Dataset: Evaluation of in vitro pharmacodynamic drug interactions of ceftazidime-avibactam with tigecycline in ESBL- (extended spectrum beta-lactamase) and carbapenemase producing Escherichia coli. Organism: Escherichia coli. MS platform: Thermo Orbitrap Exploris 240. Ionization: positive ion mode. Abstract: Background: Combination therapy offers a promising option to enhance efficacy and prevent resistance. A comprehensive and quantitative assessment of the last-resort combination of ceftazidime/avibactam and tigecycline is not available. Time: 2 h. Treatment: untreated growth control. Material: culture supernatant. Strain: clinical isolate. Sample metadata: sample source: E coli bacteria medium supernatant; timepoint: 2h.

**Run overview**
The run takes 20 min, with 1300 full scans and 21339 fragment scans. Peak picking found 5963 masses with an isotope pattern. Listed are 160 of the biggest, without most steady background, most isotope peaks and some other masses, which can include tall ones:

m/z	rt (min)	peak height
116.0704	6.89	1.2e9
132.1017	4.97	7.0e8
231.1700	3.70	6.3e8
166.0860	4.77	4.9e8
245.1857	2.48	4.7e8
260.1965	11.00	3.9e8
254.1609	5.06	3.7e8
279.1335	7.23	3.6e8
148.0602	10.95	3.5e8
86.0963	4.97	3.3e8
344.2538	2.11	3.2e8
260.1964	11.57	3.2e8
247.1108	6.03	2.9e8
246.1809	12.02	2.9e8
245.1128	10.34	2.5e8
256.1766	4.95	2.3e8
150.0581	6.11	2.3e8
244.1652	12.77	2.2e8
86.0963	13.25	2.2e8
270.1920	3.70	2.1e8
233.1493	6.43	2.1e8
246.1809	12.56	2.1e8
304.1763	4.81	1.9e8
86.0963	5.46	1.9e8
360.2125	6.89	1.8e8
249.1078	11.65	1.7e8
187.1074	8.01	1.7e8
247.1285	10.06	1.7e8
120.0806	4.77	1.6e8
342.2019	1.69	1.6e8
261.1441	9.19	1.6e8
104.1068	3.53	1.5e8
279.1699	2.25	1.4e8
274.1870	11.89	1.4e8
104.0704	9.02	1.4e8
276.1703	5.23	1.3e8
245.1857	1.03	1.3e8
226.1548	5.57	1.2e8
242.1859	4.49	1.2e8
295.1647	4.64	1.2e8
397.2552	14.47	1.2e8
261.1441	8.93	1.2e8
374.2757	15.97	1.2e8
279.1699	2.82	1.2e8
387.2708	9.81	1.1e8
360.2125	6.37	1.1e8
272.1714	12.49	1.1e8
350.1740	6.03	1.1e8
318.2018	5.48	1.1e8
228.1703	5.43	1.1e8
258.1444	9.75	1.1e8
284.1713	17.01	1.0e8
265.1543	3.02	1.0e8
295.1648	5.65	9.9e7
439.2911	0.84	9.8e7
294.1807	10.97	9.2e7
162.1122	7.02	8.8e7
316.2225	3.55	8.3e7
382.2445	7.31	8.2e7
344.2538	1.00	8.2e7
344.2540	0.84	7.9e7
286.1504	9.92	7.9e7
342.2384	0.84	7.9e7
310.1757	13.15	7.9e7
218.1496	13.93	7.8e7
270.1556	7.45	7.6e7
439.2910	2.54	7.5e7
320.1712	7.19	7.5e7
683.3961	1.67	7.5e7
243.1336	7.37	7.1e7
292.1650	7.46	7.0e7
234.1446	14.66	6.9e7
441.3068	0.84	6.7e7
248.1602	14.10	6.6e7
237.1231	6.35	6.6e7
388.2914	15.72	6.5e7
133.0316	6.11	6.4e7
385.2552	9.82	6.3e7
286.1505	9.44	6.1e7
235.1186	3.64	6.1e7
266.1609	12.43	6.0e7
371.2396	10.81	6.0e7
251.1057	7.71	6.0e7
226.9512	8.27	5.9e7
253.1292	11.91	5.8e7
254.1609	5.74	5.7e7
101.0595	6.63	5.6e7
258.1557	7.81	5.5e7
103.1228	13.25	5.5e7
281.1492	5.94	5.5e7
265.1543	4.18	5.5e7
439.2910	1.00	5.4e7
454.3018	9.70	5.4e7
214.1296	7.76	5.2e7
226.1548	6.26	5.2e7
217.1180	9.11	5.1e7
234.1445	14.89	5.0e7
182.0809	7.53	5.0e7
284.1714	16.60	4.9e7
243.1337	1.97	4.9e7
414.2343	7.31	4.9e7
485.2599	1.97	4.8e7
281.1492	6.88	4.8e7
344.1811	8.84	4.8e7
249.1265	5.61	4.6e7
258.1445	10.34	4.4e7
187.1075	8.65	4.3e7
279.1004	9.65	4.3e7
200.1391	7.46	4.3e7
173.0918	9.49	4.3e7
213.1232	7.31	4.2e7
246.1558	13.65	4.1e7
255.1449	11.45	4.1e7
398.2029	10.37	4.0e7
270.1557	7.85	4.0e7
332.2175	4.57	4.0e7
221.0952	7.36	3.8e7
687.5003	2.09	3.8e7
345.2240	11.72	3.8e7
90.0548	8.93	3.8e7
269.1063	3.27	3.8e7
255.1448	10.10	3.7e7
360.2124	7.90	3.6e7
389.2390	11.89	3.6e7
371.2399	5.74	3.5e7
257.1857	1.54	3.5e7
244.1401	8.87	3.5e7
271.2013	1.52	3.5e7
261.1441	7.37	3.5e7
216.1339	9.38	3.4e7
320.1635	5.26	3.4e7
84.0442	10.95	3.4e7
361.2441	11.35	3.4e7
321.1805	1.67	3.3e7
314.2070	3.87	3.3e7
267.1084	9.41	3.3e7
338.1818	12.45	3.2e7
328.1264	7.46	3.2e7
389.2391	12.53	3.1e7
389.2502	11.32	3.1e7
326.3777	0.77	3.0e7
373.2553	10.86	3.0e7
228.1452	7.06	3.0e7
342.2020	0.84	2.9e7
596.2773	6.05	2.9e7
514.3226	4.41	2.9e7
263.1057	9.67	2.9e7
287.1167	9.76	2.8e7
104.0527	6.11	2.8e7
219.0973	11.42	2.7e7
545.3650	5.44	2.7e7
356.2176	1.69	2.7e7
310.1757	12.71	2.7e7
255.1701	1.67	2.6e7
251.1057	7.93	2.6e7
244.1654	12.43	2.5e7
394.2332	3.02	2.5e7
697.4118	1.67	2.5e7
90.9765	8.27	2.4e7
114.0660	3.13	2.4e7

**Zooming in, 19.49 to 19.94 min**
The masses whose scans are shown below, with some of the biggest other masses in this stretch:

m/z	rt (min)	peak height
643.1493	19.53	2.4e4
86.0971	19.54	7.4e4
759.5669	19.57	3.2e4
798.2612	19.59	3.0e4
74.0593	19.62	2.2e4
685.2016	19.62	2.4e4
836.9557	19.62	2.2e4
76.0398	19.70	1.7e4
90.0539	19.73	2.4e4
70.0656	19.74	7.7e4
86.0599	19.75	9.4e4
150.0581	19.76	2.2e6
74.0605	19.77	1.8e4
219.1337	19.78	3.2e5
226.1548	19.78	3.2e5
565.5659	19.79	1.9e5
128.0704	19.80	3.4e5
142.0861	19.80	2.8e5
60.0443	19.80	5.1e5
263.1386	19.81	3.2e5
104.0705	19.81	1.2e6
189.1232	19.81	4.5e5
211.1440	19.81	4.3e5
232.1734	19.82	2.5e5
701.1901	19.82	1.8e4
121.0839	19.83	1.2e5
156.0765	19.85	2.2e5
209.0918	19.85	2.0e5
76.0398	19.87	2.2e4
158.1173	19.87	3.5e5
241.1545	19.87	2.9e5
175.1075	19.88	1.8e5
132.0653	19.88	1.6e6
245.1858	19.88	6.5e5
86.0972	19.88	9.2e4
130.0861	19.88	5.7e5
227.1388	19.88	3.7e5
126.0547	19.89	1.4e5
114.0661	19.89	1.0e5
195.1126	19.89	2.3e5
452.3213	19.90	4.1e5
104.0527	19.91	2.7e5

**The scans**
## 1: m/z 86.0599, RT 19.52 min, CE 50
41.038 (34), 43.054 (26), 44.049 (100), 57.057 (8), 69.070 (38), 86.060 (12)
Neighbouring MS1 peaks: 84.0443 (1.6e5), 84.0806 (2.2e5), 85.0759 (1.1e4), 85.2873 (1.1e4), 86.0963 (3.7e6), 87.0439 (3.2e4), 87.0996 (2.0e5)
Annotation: Likely formula C4H7NO ([M+H]+, ion C4H8NO+). The spectrum may be mixed.
Structure candidates for C4H7NO [M+H]+, most likely first:
pyrrolidin-3-one, O=C1CCNC1: 0.10
2-methylazetidin-3-one, CC1NCC1=O: 0.03
other: 0.87
Annotated peaks:
41.038: C3H5+ (loss of CH3NO)
43.054: C3H7+ (loss of HNCO)
44.049: C2H6N+ (loss of C2H2O)
86.060: precursor

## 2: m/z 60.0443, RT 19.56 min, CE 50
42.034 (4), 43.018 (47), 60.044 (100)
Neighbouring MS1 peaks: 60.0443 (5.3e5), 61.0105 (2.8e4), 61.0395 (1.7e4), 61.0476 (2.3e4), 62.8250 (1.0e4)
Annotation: The ion is C2H6NO+. Likely class: Carboximidic acids and derivatives. Possibly formed in the source.
Annotated peaks:
42.034: C2H4N+ (loss of H2O)
43.018: C2H3O+ (loss of NH3)
60.044: precursor

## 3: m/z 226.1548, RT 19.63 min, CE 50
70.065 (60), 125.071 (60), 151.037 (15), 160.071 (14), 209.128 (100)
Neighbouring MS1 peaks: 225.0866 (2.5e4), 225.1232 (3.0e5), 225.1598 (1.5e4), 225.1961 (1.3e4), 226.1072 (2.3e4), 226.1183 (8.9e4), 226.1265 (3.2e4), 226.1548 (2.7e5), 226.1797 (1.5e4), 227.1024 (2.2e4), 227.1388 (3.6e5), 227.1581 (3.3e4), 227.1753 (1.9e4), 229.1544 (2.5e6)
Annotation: Ion formula probably C11H20N3O2+.
Annotated peaks:
70.065: C4H8N+ (loss of C7H12N2O2)
125.071: C6H9N2O+ (loss of C5H11NO)
209.128: C11H17N2O2+ (loss of NH3)

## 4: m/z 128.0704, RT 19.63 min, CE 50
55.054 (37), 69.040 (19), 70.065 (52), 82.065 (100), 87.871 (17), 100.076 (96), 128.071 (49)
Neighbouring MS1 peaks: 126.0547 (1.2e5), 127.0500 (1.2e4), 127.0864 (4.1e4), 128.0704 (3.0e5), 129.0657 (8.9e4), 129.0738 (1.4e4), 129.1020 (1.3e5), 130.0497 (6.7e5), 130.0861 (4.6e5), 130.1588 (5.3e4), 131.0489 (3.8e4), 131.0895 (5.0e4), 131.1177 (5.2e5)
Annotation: The ion is C6H10NO2+.
Structure candidates for C6H9NO2 [M+H]+, most likely first:
5,6,7,7a-tetrahydro-3H-pyrrolo[1,2-c][1,3]oxazol-1-one, O=C1OCN2CCCC12: 0.21
other: 0.79
Annotated peaks:
55.054: C4H7+ (loss of C2H3NO2)
70.065: C4H8N+ (loss of C2H2O2)
82.065: C5H8N+ (loss of CH2O2)
100.076: C5H10NO+ (loss of CO)
128.071: precursor

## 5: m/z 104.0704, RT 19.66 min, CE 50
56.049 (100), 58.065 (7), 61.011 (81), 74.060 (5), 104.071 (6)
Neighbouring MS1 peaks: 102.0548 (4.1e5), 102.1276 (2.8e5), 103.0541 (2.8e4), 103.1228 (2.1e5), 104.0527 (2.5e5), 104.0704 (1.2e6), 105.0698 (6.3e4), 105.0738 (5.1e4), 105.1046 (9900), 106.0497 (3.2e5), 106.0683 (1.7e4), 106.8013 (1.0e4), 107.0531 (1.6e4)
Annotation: Likely formula C4H9NO2 ([M+H]+, ion C4H10NO2+).
Structure candidates for C4H9NO2 [M+H]+, most likely first:
(3-aminooxetan-3-yl)methanol, NC1(CO)COC1: 0.11
other: 0.89
Annotated peaks:
56.049: C3H6N+ (loss of CH4O2)
58.065: C3H8N+ (loss of CH2O2)
74.060: C3H8NO+ (loss of CH2O)
104.071: precursor

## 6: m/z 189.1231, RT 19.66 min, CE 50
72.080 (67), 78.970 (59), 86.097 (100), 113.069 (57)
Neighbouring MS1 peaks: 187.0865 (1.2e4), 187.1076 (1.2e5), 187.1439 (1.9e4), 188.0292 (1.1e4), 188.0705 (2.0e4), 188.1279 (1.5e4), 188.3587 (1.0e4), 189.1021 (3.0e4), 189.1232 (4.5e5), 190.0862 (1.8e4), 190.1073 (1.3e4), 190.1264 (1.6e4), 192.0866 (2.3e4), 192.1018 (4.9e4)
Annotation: Likely formula C8H16N2O3 ([M+H]+, ion C8H17N2O3+). Likely class: Carboxylic acids and derivatives.
Annotated peaks:
72.080: C4H10N+ (loss of C4H7NO3)
86.097: C5H12N+ (loss of C3H5NO3)

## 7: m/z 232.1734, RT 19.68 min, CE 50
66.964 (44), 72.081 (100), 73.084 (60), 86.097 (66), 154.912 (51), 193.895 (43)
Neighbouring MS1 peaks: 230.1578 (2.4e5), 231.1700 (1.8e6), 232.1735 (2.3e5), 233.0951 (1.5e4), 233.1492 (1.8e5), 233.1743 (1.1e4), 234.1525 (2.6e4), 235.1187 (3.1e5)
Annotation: The ion is C11H23N2O3+. The selected precursor is its M+1 isotope peak.

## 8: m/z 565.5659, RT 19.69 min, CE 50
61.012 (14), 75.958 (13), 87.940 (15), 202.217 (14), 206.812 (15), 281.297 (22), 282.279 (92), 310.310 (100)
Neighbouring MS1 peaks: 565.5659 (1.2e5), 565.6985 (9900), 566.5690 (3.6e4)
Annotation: Likely formula C36H72N2O2 ([M+H]+, ion C36H73N2O2+).
Structure candidates for C36H72N2O2 [M+H]+, most likely first:
N-[2-(hexadecanoylamino)ethyl]octadecanamide, CCCCCCCCCCCCCCCCCC(=O)NCCNC(=O)CCCCCCCCCCCCCCC: 0.52
other: 0.48
Annotated peaks:
202.217: C12H28NO+
282.279: C18H36NO+
310.310: C20H40NO+

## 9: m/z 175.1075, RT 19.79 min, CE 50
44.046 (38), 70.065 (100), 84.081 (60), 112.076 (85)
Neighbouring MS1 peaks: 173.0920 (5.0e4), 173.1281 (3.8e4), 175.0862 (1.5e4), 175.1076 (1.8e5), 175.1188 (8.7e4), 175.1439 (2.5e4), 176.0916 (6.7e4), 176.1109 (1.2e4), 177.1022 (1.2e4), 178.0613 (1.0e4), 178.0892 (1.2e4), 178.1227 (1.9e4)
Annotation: Likely formula C7H14N2O3 ([M+H]+, ion C7H15N2O3+). Likely class: Carboxylic acids and derivatives.
Annotated peaks:
70.065: C4H8N+ (loss of C3H7NO3)
84.081: C5H10N+ (loss of C2H5NO3)
112.076: C6H10NO+ (loss of CH5NO2)

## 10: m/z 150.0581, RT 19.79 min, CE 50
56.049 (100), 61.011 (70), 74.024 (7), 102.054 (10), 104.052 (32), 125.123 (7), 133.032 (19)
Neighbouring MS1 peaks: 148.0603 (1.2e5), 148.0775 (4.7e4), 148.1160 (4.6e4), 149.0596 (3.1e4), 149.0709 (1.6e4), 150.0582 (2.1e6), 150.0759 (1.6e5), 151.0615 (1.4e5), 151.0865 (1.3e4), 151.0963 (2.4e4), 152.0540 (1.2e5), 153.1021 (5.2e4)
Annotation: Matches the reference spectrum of Methionine. Formula C5H11NO2S, ion [M+H]+, structure CSCCC(N)C(=O)O. Belongs to Carboxylic acids and derivatives.
Annotated peaks:
56.049: C3H6N+ (loss of C2H6O2S)
61.011: C2H5S+ (loss of C3H7NO2)
102.054: C4H8NO2+ (loss of CH4S)
104.052: C4H10NS+ (loss of CH2O2)
133.032: C5H9O2S+ (loss of NH3)

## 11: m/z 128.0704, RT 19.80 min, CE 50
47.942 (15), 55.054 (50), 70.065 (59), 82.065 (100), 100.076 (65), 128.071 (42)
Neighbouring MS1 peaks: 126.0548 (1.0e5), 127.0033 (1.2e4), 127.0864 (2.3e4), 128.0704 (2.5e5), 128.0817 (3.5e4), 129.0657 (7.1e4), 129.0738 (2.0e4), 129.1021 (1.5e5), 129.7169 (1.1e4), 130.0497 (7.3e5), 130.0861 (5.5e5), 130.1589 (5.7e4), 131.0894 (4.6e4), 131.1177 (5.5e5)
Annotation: Likely formula C6H9NO2 ([M+H]+, ion C6H10NO2+).
Annotated peaks:
55.054: C4H7+ (loss of C2H3NO2)
70.065: C4H8N+ (loss of C2H2O2)
82.065: C5H8N+ (loss of CH2O2)
100.076: C5H10NO+ (loss of CO)
128.071: precursor

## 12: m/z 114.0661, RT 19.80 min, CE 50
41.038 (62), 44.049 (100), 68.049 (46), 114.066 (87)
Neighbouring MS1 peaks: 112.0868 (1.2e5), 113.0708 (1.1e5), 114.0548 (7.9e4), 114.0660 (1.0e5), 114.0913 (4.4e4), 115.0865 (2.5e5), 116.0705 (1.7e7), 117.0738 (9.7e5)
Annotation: Likely formula C4H7N3O ([M+H]+, ion C4H8N3O+).
Structure candidates for C4H7N3O [M+H]+, most likely first:
Creatinine, CN1CC(=O)NC1=N: 0.16
other: 0.84
Annotated peaks:
41.038: C3H5+ (loss of CH3N3O)
44.049: C2H6N+ (loss of C2H2N2O)
114.066: precursor

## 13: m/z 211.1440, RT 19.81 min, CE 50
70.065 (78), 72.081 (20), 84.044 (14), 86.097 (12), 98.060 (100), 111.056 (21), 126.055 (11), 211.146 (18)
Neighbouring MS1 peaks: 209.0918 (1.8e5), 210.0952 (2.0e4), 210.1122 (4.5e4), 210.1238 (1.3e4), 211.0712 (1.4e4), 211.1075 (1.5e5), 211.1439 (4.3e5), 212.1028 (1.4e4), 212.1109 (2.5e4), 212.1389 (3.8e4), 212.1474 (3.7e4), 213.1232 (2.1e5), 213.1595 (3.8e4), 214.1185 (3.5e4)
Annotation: The ion is C11H19N2O2+. Likely class: Carboxylic acids and derivatives.
Annotated peaks:
70.065: C4H8N+ (loss of C7H11NO2)
72.081: C4H10N+ (loss of C7H9NO2)
84.044: C4H6NO+ (loss of C7H13NO)
86.097: C5H12N+ (loss of C6H7NO2)
98.060: C5H8NO+ (loss of C6H11NO)
111.056: C5H7N2O+ (loss of C6H12O)
126.055: C6H8NO2+ (loss of C5H11N)
211.146: precursor

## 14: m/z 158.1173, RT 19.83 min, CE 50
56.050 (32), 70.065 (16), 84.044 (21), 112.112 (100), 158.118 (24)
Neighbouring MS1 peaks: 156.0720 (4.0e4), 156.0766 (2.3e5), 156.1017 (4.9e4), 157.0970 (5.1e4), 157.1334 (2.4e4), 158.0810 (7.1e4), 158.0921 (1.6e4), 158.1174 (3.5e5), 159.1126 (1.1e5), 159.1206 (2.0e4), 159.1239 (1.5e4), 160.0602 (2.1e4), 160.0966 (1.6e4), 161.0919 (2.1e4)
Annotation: Likely formula C8H15NO2 ([M+H]+, ion C8H16NO2+). Likely class: Carboxylic acids and derivatives.
Annotated peaks:
56.050: C3H6N+ (loss of C5H10O2)
70.065: C4H8N+ (loss of C4H8O2)
84.044: C4H6NO+ (loss of C4H10O)
112.112: C7H14N+ (loss of CH2O2)
158.118: precursor

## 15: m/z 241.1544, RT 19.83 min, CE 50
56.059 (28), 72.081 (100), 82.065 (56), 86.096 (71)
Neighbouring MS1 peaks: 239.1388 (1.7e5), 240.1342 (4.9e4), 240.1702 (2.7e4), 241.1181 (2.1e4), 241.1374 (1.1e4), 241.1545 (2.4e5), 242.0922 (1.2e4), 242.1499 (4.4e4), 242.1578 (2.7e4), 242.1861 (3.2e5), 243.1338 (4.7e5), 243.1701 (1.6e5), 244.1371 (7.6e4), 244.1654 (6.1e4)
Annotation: The ion is C12H21N2O3+. Likely class: Carboxylic acids and derivatives.
Annotated peaks:
72.081: C4H10N+ (loss of C8H11NO3)
82.065: C5H8N+ (loss of C7H13NO3)
86.096: C5H12N+ (loss of C7H9NO3)

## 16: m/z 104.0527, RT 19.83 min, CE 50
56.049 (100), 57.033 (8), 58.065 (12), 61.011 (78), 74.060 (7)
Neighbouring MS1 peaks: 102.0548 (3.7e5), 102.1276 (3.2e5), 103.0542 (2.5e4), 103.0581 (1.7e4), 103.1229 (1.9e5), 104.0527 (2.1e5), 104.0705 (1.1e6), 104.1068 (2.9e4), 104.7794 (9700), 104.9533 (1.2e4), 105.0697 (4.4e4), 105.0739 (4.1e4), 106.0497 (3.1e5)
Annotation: The ion is C4H10NS+. Possibly formed in the source.
Annotated peaks:
56.049: C3H6N+ (loss of CH4S)
58.065: C3H8N+ (loss of CH2S)
61.011: C2H5S+ (loss of C2H5N)

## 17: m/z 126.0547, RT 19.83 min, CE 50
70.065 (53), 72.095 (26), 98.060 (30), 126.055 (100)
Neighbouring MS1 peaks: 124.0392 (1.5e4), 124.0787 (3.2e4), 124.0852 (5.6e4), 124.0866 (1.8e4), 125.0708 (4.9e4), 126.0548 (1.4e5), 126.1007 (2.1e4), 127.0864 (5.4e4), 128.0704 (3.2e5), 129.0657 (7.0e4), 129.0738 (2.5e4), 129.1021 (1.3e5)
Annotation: The ion is C6H8NO2+.
Annotated peaks:
70.065: C4H8N+ (loss of C2O2)
98.060: C5H8NO+ (loss of CO)
126.055: precursor

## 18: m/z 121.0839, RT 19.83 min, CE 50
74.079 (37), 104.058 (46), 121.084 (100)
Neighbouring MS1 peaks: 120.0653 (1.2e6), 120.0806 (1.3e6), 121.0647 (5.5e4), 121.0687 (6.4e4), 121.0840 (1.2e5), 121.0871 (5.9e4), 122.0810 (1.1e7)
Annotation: The ion is C8H10N+. The selected precursor is its M+1 isotope peak. The spectrum may be mixed.

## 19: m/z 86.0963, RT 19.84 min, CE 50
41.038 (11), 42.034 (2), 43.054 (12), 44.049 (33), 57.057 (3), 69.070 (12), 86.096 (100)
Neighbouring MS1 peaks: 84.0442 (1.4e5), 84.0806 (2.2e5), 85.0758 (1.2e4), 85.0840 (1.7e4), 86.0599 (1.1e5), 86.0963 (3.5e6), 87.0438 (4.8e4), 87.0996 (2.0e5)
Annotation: The ion is C5H12N+.
Annotated peaks:
41.038: C3H5+ (loss of C2H7N)
42.034: C2H4N+ (loss of C3H8)
43.054: C3H7+ (loss of C2H5N)
44.049: C2H6N+ (loss of C3H6)
69.070: C5H9+ (loss of NH3)
86.096: precursor

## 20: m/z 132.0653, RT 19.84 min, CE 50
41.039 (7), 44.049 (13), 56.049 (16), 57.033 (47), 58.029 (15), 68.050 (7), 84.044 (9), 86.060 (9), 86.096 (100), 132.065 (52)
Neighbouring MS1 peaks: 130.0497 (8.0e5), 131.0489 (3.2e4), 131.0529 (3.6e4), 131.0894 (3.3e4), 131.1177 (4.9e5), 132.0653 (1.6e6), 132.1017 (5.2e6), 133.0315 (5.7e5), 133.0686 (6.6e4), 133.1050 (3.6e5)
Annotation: The ion is C5H10NO3+. The spectrum may be mixed.

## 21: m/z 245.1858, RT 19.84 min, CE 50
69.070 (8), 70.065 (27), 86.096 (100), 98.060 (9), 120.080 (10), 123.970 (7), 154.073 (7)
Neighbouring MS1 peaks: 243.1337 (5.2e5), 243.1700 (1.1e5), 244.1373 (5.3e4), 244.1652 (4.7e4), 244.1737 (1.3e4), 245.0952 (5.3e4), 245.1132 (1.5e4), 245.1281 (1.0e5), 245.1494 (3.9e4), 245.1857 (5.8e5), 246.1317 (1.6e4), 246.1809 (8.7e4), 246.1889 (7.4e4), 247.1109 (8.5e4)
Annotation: Tentatively H-Leu-Ile-OH, CCC(C)C(NC(=O)C(N)CC(C)C)C(=O)O or a related isomer (C12H24N2O3, [M+H]+). Likely class: Carboxylic acids and derivatives.
Annotated peaks:
69.070: C5H9+ (loss of C7H16N2O3)
70.065: C4H8N+ (loss of C8H17NO3)
86.096: C5H12N+ (loss of C7H13NO3)
98.060: C5H8NO+ (loss of C7H17NO2)
120.080: C8H10N+

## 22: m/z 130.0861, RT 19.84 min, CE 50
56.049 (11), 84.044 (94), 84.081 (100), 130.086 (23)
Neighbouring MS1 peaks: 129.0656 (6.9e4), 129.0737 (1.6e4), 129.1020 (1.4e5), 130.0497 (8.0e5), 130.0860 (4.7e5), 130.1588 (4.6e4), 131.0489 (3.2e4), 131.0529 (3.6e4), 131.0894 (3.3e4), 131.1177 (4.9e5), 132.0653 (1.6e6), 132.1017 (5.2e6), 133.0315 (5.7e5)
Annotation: [M+H]+ of C6H11NO2; best candidate, uncertain: Pipecolic acid, O=C(O)C1CCCCN1. Likely class: Carboxylic acids and derivatives. The spectrum may be mixed.
Structure candidates for C6H11NO2 [M+H]+, most likely first:
Pipecolic acid, O=C(O)C1CCCCN1: 0.70
other: 0.30
Annotated peaks:
56.049: C3H6N+ (loss of C3H6O2)
84.044: C4H6NO+ (loss of C2H6O)
84.081: C5H10N+ (loss of CH2O2)
130.086: precursor

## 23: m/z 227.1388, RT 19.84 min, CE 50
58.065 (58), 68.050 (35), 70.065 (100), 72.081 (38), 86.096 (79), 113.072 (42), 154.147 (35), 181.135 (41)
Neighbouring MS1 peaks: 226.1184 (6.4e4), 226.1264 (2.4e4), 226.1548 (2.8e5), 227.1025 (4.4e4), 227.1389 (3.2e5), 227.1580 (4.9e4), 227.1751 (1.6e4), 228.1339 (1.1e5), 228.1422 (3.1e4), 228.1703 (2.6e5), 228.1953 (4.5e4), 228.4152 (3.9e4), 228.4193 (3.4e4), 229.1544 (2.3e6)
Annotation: Likely formula C11H18N2O3 ([M+H]+, ion C11H19N2O3+). Likely class: Carboxylic acids and derivatives.
Structure candidates for C11H18N2O3 [M+H]+, most likely first:
cyclo(L-Leu-L-4-Hyp), CC(C)CC1NC(=O)C2CC(O)CN2C1=O: 0.12
CC(C)CC1NC(=O)C2C(O)CCN2C1=O: 0.10
CCC(C)C1NC(=O)C2C(O)CCN2C1=O: 0.07
CCC(C)C1NC(=O)C2CCC(O)N2C1=O: 0.04
Staphyloamide A, CCC(C)C1NC(=O)C2(O)CCCN2C1=O: 0.04
other: 0.63
Annotated peaks:
58.065: C3H8N+ (loss of C8H11NO3)
68.050: C4H6N+ (loss of C7H13NO3)
70.065: C4H8N+ (loss of C7H11NO3)
72.081: C4H10N+ (loss of C7H9NO3)
86.096: C5H12N+ (loss of C6H7NO3)
113.072: C5H9N2O+ (loss of C6H10O2)

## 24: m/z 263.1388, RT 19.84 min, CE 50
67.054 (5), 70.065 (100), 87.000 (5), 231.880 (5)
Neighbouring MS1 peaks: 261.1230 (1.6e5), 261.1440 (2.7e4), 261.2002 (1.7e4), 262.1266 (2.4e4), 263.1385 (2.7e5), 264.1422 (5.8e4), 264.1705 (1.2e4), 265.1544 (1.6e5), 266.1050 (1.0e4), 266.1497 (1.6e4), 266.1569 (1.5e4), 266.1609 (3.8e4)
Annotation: Ion formula probably C14H19N2O3+.
Annotated peaks:
67.054: C5H7+ (loss of C9H12N2O3)
70.065: C4H8N+ (loss of C10H11NO3)

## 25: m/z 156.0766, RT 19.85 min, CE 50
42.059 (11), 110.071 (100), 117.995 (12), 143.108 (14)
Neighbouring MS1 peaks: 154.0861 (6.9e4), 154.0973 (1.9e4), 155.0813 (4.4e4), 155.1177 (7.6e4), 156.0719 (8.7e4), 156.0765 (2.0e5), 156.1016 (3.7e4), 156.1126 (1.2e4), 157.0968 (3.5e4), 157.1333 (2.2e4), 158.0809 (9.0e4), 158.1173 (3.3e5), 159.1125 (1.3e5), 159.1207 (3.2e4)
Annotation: Likely formula C6H9N3O2 ([M+H]+, ion C6H10N3O2+).
Structure candidates for C6H9N3O2 [M+H]+, most likely first:
histidine, NC(Cc1c[nH]cn1)C(=O)O: 0.37
other: 0.63
Annotated peaks:
110.071: C5H8N3+ (loss of CH2O2)

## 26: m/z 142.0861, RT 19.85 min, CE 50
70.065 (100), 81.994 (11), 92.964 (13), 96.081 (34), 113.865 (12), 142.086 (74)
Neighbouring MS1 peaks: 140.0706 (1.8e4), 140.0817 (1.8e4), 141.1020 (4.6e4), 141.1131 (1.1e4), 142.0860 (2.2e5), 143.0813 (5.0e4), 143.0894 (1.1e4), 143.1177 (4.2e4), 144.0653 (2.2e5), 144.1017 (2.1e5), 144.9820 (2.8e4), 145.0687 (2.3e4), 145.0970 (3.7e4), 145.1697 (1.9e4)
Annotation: Likely formula C7H11NO2 ([M+H]+, ion C7H12NO2+).
Annotated peaks:
70.065: C4H8N+ (loss of C3H4O2)
96.081: C6H10N+ (loss of CH2O2)
142.086: precursor

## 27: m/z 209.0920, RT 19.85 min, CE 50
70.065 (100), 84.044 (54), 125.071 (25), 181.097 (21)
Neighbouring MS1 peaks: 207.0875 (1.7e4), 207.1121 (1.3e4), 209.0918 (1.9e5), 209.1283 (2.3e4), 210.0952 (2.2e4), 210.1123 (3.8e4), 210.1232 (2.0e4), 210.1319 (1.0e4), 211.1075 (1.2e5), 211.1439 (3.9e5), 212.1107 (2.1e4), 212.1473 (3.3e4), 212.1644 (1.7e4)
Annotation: The ion is C10H13N2O3+. Likely class: Carboxylic acids and derivatives.
Structure candidates, most likely first:
1,7-diazatricyclo[7.3.0.03,7]dodecane-2,6,8-trione, O=C1C2CCC(=O)N2C(=O)C2CCCN12 as [M+H]+: 0.21
Cyclo(Pro-Glu), O=C(O)CCC1NC(=O)C2CCCN2C1=O as [M+H-H2O]+: 0.10
PyroGlu-Pro, O=C1CCC(C(=O)N2CCCC2C(=O)O)N1 as [M+H-H2O]+: 0.06
other: 0.63
Annotated peaks:
70.065: C4H8N+ (loss of C6H5NO3)
84.044: C4H6NO+ (loss of C6H7NO2)
125.071: C6H9N2O+ (loss of C4H4O2)
181.097: C9H13N2O2+ (loss of CO)

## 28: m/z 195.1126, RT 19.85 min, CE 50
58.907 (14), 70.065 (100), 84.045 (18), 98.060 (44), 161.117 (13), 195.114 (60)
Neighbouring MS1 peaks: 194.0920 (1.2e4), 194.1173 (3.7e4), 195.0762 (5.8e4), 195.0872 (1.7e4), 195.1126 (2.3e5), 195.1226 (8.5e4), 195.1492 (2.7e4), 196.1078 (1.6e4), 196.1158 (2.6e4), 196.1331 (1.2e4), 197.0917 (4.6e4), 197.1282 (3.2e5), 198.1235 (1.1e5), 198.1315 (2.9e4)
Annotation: Likely formula C10H14N2O2 ([M+H]+, ion C10H15N2O2+).
Structure candidates for C10H14N2O2 [M+H]+, most likely first:
O=C1C2CCCN2C(=O)C2CCCN12: 0.40
other: 0.60
Annotated peaks:
70.065: C4H8N+ (loss of C6H7NO2)
84.045: C4H6NO+ (loss of C6H9NO)
98.060: C5H8NO+ (loss of C5H7NO)
195.114: precursor

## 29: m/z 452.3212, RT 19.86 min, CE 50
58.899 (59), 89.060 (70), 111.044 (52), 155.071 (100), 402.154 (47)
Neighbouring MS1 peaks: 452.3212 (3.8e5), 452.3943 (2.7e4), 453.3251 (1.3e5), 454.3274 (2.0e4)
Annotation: Tentatively Bis[2-(2-butoxyethoxy)ethyl] hexandioate, CCCCOCCOCCOC(=O)CCCCC(=O)OCCOCCOCCCC or a related isomer (C22H42O8, [M+NH4]+).
Annotated peaks:
89.060: C4H9O2+
111.044: C6H7O2+
155.071: C8H11O3+

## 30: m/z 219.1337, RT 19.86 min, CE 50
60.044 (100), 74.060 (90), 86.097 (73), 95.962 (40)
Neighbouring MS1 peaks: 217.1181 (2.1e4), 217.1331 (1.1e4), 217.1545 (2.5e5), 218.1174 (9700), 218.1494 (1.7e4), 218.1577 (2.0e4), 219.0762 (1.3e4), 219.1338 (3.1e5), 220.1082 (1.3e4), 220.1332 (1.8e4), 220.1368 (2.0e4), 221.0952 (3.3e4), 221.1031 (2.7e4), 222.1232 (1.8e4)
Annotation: Tentatively Serylleucine, CC(C)CC(NC(=O)C(N)CO)C(=O)O or a related isomer (C9H18N2O4, [M+H]+). Likely class: Carboxylic acids and derivatives.
Annotated peaks:
60.044: C2H6NO+ (loss of C7H13NO3)
74.060: C3H8NO+ (loss of C6H11NO3)
86.097: C5H12N+ (loss of C4H7NO4)

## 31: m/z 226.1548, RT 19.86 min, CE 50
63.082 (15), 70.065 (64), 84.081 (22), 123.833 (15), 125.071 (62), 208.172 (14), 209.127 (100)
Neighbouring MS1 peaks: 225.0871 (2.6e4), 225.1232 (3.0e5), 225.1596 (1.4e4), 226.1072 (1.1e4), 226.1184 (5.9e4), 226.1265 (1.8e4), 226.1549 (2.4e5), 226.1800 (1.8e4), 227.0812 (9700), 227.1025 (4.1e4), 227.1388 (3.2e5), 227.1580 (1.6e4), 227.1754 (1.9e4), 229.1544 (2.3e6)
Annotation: Likely formula C11H19N3O2 ([M+H]+, ion C11H20N3O2+). Likely class: Carboxylic acids and derivatives.
Annotated peaks:
70.065: C4H8N+ (loss of C7H12N2O2)
84.081: C5H10N+ (loss of C6H10N2O2)
125.071: C6H9N2O+ (loss of C5H11NO)
209.127: C11H17N2O2+ (loss of NH3)

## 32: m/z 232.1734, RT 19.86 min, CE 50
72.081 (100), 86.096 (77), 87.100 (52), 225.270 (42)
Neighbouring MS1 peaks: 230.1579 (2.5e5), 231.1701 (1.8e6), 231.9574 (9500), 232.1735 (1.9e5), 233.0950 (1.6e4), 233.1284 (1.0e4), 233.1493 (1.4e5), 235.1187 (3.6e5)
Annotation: Tentatively ValylIsoleucine, CCC(C)C(NC(=O)C(N)C(C)C)C(=O)O or a related isomer (C11H22N2O3, [M+H]+). Likely class: Carboxylic acids and derivatives. The selected precursor is its M+1 isotope peak.

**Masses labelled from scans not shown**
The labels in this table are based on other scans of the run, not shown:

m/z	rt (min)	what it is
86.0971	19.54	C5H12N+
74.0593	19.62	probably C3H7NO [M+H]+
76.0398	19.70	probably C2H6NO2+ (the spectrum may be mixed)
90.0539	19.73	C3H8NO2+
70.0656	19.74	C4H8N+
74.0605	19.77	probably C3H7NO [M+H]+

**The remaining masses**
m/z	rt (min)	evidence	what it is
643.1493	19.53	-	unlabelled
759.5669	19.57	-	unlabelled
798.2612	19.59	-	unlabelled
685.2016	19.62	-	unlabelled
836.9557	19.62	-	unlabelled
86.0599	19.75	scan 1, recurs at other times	probably C4H7NO [M+H]+ (the spectrum may be mixed) (perhaps background, or a peak's tail)
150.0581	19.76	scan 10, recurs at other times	putatively Methionine, C5H11NO2S [M+H]+ (perhaps background, or a peak's tail)
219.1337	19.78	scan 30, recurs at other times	tentatively Serylleucine or an isomer, C9H18N2O4 [M+H]+ (perhaps background, or a peak's tail)
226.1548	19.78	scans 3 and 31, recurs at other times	probably C11H19N3O2 [M+H]+ (perhaps background, or a peak's tail)
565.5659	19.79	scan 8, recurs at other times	probably C36H72N2O2 [M+H]+ (perhaps background, or a peak's tail)
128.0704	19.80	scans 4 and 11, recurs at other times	probably C6H9NO2 [M+H]+ (perhaps background, or a peak's tail)
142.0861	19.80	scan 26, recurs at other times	probably C7H11NO2 [M+H]+ (perhaps background, or a peak's tail)
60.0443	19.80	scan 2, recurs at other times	C2H6NO+ (perhaps background, or a peak's tail)
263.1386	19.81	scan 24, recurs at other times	tentatively C14H19N2O3+ (perhaps background, or a peak's tail)
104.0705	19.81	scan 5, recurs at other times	probably C4H9NO2 [M+H]+ (perhaps background, or a peak's tail)
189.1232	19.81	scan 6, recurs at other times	probably C8H16N2O3 [M+H]+ (perhaps background, or a peak's tail)
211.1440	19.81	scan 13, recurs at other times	C11H19N2O2+ (perhaps background, or a peak's tail)
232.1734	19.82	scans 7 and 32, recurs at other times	perhaps an isotope peak of C11H23N2O3+ (perhaps background, or a peak's tail)
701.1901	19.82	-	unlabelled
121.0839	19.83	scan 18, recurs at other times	perhaps an isotope peak of C8H10N+ (perhaps background, or a peak's tail)
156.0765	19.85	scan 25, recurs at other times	probably C6H9N3O2 [M+H]+ (perhaps background, or a peak's tail)
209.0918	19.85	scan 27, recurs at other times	C10H13N2O3+ (perhaps background, or a peak's tail)
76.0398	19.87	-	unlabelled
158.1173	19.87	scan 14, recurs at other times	probably C8H15NO2 [M+H]+ (perhaps background, or a peak's tail)
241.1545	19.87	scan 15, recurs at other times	C12H21N2O3+ (perhaps background, or a peak's tail)
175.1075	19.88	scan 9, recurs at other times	probably C7H14N2O3 [M+H]+ (perhaps background, or a peak's tail)
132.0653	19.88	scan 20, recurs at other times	probably C5H10NO3+ (the spectrum may be mixed) (perhaps background, or a peak's tail)
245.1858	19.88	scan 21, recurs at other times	tentatively H-Leu-Ile-OH or an isomer, C12H24N2O3 [M+H]+ (perhaps background, or a peak's tail)
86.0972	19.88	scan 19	C5H12N+
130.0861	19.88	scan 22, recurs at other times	tentatively Pipecolic acid, C6H11NO2 [M+H]+ (the spectrum may be mixed) (perhaps background, or a peak's tail)
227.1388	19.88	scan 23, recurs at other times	probably C11H18N2O3 [M+H]+ (perhaps background, or a peak's tail)
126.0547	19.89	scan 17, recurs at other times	C6H8NO2+ (perhaps background, or a peak's tail)
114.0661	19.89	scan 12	probably C4H7N3O [M+H]+
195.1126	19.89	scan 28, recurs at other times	probably C10H14N2O2 [M+H]+ (perhaps background, or a peak's tail)
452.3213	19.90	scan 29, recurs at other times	tentatively Bis[2-(2-butoxyethoxy)ethyl] hexandioate or an isomer, C22H42O8 [M+NH4]+, usually a lab contaminant (perhaps background, or a peak's tail)
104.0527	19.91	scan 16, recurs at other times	C4H10NS+ (perhaps background, or a peak's tail)